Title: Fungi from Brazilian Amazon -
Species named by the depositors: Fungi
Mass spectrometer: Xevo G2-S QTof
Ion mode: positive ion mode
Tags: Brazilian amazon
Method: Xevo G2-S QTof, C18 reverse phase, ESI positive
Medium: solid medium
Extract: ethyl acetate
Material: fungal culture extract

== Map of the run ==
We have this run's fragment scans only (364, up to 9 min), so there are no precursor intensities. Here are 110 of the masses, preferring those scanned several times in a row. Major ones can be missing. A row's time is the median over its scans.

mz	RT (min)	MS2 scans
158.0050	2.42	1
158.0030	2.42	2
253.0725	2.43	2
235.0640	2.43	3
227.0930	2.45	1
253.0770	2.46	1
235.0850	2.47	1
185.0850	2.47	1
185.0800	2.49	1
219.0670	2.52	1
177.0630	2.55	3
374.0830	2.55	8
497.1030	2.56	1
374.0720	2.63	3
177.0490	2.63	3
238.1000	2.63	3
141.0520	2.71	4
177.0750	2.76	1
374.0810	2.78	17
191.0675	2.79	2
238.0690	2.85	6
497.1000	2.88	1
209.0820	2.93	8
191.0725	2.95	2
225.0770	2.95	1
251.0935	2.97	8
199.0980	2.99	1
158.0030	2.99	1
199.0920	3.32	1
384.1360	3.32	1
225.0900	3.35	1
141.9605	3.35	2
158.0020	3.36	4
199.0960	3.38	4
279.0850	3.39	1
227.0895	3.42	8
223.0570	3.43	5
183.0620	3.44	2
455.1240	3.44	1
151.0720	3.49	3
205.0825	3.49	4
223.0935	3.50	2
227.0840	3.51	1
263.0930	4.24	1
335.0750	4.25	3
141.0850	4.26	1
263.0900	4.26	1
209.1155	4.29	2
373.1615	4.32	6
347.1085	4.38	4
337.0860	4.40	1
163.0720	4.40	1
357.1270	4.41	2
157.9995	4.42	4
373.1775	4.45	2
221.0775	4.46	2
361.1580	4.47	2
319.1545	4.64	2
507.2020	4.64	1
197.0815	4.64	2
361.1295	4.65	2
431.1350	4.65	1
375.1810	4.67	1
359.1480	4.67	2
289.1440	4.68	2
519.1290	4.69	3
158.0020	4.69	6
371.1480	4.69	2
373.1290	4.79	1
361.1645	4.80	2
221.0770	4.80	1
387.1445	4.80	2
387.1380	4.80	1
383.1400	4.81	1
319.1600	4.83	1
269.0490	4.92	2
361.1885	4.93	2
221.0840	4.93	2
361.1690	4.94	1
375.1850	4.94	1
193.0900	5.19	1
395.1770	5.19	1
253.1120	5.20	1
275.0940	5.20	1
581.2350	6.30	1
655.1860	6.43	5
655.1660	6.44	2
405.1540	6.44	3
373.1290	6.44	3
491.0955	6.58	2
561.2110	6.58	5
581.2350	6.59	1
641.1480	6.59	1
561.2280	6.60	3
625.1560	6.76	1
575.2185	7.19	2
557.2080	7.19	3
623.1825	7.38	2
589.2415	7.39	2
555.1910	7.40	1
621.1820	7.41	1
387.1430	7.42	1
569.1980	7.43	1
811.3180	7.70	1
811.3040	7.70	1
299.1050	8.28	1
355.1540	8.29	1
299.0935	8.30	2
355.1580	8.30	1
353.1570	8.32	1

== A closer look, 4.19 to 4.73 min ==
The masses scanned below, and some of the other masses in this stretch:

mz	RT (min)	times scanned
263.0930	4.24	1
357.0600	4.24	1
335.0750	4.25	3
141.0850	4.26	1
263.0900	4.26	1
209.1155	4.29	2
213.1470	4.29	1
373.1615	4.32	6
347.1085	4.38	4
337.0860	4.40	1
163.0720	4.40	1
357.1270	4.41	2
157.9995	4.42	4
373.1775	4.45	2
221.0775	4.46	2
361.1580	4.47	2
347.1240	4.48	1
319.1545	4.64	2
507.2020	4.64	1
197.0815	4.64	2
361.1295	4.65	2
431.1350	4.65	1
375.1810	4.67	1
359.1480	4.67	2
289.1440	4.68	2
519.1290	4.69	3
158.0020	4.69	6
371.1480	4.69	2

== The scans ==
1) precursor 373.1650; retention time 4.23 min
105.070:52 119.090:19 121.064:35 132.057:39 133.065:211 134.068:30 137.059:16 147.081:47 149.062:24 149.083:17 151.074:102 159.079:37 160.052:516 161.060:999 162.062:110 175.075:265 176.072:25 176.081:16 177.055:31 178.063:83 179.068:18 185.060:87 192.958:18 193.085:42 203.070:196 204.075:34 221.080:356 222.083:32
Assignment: Tentative composition C21H25O6+. A better scan would help confirm this.

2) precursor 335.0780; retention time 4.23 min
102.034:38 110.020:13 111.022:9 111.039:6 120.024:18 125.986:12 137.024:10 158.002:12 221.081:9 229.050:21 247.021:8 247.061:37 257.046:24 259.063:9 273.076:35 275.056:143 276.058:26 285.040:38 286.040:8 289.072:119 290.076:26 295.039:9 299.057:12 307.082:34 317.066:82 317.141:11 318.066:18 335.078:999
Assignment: Mass differences fit H2O to 317.066, CO to 307.082, CH2O2 to 289.072, C2H4O2 to 275.056. Assigned ions: 317.066 C16H13O7+, 289.072 C15H13O6+, 285.040 C15H9O6+, 275.056 C14H11O6+, 273.076 C15H13O5+, 247.061 C13H11O5+. C16H15O8+; most likely C16H14O8 as [M+H]+. No structure assigned.

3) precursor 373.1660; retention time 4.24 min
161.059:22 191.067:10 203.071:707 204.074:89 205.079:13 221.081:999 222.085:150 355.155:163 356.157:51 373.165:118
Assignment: Mass differences fit H2O to 355.155. Tentative composition C21H25O6+.

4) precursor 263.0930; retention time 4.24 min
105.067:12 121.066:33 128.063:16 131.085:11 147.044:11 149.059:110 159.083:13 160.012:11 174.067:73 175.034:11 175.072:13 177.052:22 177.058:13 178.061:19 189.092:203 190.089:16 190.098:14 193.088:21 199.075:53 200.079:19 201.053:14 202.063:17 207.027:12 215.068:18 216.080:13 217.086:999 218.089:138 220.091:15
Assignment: Mass differences fit CH2O2 to 217.086, C2H2O3 to 189.092. C14H15O5+; most likely C14H14O5 as [M+H]+. No structure assigned.

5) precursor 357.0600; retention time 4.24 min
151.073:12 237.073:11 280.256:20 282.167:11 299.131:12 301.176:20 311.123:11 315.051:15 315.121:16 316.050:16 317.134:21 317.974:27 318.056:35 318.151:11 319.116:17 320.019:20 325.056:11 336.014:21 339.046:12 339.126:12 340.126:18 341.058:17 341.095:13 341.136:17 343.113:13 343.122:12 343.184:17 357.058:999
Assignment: Mass differences fit C2H2O to 315.051. Tentative composition C16H14NaO8+. Another ion of the same compound would help confirm this.

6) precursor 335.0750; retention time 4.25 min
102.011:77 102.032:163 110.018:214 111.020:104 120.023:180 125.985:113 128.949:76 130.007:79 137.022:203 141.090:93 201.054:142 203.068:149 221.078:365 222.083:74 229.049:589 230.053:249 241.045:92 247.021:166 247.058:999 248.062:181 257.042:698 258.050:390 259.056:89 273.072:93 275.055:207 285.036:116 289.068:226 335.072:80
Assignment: Mass differences fit CH2O2 to 289.068, C2H4O2 to 275.055. C16H15O8+; most likely C16H14O8 as [M+H]+. No structure assigned.

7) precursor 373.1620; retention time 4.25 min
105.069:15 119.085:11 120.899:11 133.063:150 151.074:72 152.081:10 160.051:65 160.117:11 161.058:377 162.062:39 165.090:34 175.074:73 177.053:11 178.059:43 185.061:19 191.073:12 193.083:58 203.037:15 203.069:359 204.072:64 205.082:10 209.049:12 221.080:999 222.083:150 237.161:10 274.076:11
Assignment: Tentative composition C21H25O6+. A better scan would help confirm this.

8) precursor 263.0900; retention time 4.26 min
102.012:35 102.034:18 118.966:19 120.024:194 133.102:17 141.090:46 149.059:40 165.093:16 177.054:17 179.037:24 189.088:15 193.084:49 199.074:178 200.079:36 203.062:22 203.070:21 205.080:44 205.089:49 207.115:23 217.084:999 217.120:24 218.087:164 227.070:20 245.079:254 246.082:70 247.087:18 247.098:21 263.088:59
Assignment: Mass differences fit H2O to 245.079, CH2O2 to 217.084, CH2O2 + H2O to 199.074. Peaks explained: 245.079 C14H13O4+, 217.084 C13H13O3+. Tentative composition C14H15O5+.

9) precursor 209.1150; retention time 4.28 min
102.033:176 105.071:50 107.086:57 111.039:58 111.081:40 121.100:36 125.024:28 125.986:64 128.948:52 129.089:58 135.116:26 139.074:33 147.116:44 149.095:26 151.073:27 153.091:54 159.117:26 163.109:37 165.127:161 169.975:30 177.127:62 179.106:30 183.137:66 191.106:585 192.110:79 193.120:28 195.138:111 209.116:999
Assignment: Mass differences fit H2O to 191.106, CO2 to 165.127. Tentative composition C12H17O3+. The call may need more than this one scan.

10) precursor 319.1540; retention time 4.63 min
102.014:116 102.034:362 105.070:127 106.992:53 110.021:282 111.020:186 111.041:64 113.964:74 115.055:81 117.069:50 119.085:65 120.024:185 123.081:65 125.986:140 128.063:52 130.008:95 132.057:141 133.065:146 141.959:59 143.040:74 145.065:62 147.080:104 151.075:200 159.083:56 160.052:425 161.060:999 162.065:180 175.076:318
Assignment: Fragment formulas: 175.076 C11H11O2+, 161.060 C10H9O2+, 151.075 C9H11O2+, 147.080 C10H11O+, 133.065 C9H9O+, 105.070 C8H9+. Tentative composition C18H23O5+.

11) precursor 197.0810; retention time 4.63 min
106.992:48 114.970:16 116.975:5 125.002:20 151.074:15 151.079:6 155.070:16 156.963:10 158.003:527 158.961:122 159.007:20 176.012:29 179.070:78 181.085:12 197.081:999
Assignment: Mass differences fit H2O to 179.070. Tentative composition C10H13O4+.

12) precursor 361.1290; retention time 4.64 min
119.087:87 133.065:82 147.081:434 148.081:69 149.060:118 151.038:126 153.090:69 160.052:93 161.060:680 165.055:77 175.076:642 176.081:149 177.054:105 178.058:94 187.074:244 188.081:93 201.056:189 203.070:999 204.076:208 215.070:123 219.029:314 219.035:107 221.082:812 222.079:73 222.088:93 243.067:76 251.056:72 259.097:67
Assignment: Mass differences fit C6H10O4 to 215.070. Fragments: 221.082 C12H13O4+, 203.070 C12H11O3+. Tentative composition C19H21O7+.
Structure candidates, most likely first:
Hypothemycin, COc1cc(O)c2c(c1)C1OC1CC(O)C(O)C(=O)C=CCC(C)OC2=O as [M+H-H2O]+, p=0.10
COc1cc(O)c2c(c1)C=CCC(O)C(O)C(=O)C#CCC(C)OC2=O as [M+H]+, p=0.05
something else, p=0.85

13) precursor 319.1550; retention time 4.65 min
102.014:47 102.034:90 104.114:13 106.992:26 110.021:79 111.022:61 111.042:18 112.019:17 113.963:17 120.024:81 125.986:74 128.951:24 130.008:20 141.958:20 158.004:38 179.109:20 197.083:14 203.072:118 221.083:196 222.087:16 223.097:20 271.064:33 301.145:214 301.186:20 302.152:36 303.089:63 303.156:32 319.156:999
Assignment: Mass differences fit H2O to 301.145. Tentative composition C18H23O5+. A better scan would help confirm this.

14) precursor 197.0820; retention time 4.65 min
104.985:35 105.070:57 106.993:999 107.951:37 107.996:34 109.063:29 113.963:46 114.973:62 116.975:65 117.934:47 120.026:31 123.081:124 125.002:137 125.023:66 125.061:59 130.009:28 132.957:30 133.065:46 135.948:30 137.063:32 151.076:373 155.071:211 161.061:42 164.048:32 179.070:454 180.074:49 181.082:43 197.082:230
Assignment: Mass differences fit C2H2O to 155.071, CH2O2 to 151.076, C2H2O3 to 123.081. Assigned product ions: 179.070 C10H11O3+, 151.076 C9H11O2+. The ion is C10H13O4+.

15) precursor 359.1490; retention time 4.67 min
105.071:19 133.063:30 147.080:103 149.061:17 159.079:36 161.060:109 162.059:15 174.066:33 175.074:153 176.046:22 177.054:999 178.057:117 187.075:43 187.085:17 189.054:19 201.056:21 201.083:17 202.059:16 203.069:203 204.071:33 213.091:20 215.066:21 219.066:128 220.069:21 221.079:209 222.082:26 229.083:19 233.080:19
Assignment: The ion is C20H23O6+.
Structure candidates for C20H24O7 [M+H-H2O]+, most likely first:
COc1cc(O)c2c(c1)C=CCC(O)C(O)C(=O)C=CC(C)C(C)OC2=O, p=0.26
Cc1cc(O)c2c(c1)C=CC(O)C(O)C(O)C(=O)C=CC(C)C(C)OC2=O, p=0.08
COc1cc(O)c2c(c1)C=CCC(O)C(O)C(=O)C=C(C)CC(C)OC2=O, p=0.04
something else, p=0.62

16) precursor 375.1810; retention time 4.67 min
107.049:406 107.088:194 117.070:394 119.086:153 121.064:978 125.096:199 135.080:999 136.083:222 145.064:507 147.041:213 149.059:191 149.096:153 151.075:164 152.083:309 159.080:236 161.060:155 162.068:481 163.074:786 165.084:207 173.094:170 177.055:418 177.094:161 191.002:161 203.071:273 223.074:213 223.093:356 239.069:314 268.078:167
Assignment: Peaks explained: 163.074 C10H11O2+, 135.080 C9H11O+, 121.064 C8H9O+. Tentative composition C21H27O6+.

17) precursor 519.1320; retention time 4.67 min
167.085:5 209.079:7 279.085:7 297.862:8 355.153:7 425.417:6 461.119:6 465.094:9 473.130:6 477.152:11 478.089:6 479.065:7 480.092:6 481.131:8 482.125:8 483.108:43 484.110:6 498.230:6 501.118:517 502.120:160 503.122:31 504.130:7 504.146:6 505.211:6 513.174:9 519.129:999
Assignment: Mass differences fit H2O to 501.118. C28H23O10+; most likely C28H22O10 as [M+H]+. No structure assigned.
Structure candidates for C28H22O10 [M+H]+, most likely first:
Aschernaphthopyrone a, CC1Cc2cc3c(-c4c(O)cc(O)c5c(O)c6c(cc45)CC(C)OC6=O)c(O)cc(O)c3c(O)c2C(=O)O1, p=0.16
Aschernaphthopyrone b, CC1Cc2cc3cc(O)c(-c4c(O)cc5cc6c(c(O)c5c4O)C(=O)OC(C)C6)c(O)c3c(O)c2C(=O)O1, p=0.13
something else, p=0.71

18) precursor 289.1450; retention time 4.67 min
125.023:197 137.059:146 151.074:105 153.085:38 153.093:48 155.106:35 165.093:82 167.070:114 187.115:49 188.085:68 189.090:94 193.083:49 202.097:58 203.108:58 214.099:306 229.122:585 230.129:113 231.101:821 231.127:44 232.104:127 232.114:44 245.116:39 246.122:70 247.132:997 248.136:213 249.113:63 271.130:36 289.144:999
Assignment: Mass differences fit C2H4O2 to 229.122. Assigned product ions: 247.132 C15H19O3+, 231.101 C14H15O3+, 229.122 C15H17O2+, 125.023 C6H5O3+. Tentative composition C17H21O4+.

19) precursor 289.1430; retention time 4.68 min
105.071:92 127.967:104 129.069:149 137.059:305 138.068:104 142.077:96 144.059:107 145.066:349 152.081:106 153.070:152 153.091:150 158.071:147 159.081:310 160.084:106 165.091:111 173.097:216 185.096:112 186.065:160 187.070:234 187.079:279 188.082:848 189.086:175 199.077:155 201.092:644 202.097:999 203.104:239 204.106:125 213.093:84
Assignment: The ion is C17H21O4+.

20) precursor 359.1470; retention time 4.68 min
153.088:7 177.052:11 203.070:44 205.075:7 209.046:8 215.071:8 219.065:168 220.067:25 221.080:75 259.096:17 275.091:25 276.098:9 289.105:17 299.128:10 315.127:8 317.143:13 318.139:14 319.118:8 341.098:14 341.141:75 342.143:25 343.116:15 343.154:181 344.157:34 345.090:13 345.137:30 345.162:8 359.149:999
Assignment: The ion is C20H23O6+. A better scan would help confirm this.
Structure candidates for C20H24O7 [M+H-H2O]+, most likely first:
COc1cc(O)c2c(c1)C=CCC(O)C(O)C(=O)C=CC(C)C(C)OC2=O, p=0.23
Cc1cc(O)c2c(c1)C=CC(O)C(O)C(O)C(=O)C=CC(C)C(C)OC2=O, p=0.07
COc1cc(O)c2c(c1)C=CCC(O)C(O)C(=O)C=C(C)CC(C)OC2=O, p=0.04
something else, p=0.66

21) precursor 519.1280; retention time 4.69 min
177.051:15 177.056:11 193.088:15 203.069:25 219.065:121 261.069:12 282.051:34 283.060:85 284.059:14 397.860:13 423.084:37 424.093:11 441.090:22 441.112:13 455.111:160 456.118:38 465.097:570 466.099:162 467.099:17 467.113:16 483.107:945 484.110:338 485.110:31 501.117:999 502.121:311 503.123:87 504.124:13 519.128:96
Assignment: Mass differences fit H2O to 501.117, 2 H2O to 483.107, 3 H2O to 465.097, CH2O2 + H2O to 455.111. Tentative composition C28H23O10+.

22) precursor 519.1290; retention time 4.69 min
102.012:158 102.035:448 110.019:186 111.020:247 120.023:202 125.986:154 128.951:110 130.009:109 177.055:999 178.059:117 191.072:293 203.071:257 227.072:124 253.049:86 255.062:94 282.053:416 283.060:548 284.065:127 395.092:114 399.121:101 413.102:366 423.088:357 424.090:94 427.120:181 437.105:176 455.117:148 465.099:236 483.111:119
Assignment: Mass differences fit 2 H2O to 483.111, 3 H2O to 465.099, CH2O2 + H2O to 455.117. C28H23O10+; most likely C28H22O10 as [M+H]+. No structure assigned. A better scan would help confirm this.
Structure candidates for C28H22O10 [M+H]+, most likely first:
Aschernaphthopyrone a, CC1Cc2cc3c(-c4c(O)cc(O)c5c(O)c6c(cc45)CC(C)OC6=O)c(O)cc(O)c3c(O)c2C(=O)O1, p=0.13
Aschernaphthopyrone b, CC1Cc2cc3cc(O)c(-c4c(O)cc5cc6c(c(O)c5c4O)C(=O)OC(C)C6)c(O)c3c(O)c2C(=O)O1, p=0.11
something else, p=0.76

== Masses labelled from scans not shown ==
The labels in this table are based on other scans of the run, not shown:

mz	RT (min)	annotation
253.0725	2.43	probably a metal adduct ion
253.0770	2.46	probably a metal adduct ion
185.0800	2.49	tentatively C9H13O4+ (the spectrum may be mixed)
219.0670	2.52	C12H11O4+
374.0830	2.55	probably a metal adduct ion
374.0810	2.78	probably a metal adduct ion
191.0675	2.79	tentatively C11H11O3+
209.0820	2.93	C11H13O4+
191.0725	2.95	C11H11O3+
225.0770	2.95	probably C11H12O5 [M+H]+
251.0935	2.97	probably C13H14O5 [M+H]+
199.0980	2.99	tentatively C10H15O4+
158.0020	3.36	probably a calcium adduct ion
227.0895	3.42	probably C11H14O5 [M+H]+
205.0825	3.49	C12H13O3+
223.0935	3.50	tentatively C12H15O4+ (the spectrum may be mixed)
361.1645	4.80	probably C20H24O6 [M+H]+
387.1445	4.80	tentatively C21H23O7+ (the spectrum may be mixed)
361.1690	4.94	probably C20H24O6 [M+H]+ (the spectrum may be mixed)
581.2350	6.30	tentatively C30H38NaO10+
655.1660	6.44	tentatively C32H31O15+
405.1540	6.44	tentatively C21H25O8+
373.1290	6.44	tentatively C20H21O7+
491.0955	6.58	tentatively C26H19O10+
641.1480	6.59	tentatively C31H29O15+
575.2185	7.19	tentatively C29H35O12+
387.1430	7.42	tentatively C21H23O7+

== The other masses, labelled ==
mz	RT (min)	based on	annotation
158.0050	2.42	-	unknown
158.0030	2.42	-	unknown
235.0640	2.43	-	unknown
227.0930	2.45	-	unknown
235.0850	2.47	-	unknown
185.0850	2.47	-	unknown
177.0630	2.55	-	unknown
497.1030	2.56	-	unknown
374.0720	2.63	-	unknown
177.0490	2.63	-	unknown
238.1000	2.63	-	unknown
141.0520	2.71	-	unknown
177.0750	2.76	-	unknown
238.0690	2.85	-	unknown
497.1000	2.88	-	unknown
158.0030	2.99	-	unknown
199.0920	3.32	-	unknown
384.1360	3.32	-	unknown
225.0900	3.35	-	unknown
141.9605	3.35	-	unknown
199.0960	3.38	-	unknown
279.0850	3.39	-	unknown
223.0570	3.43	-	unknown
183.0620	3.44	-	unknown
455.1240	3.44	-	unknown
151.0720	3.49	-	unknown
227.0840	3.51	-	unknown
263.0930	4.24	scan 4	probably C14H14O5 [M+H]+
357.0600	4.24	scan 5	tentatively C16H14NaO8+
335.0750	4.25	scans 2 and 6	probably C16H14O8 [M+H]+
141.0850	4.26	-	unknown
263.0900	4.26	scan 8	tentatively C14H15O5+
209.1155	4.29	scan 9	tentatively C12H17O3+
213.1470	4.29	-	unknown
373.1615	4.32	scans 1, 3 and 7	tentatively C21H25O6+
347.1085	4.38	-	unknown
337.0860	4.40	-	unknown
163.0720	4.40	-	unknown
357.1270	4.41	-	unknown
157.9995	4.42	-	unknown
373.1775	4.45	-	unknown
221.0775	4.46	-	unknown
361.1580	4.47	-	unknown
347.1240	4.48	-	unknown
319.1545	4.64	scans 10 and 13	tentatively C18H23O5+
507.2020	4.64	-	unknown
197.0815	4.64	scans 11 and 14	tentatively C10H13O4+
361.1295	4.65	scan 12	tentatively C19H21O7+
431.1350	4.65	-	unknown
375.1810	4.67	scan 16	tentatively C21H27O6+
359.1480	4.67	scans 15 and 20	C20H23O6+
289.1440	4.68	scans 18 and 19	tentatively C17H21O4+
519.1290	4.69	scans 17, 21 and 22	probably C28H22O10 [M+H]+
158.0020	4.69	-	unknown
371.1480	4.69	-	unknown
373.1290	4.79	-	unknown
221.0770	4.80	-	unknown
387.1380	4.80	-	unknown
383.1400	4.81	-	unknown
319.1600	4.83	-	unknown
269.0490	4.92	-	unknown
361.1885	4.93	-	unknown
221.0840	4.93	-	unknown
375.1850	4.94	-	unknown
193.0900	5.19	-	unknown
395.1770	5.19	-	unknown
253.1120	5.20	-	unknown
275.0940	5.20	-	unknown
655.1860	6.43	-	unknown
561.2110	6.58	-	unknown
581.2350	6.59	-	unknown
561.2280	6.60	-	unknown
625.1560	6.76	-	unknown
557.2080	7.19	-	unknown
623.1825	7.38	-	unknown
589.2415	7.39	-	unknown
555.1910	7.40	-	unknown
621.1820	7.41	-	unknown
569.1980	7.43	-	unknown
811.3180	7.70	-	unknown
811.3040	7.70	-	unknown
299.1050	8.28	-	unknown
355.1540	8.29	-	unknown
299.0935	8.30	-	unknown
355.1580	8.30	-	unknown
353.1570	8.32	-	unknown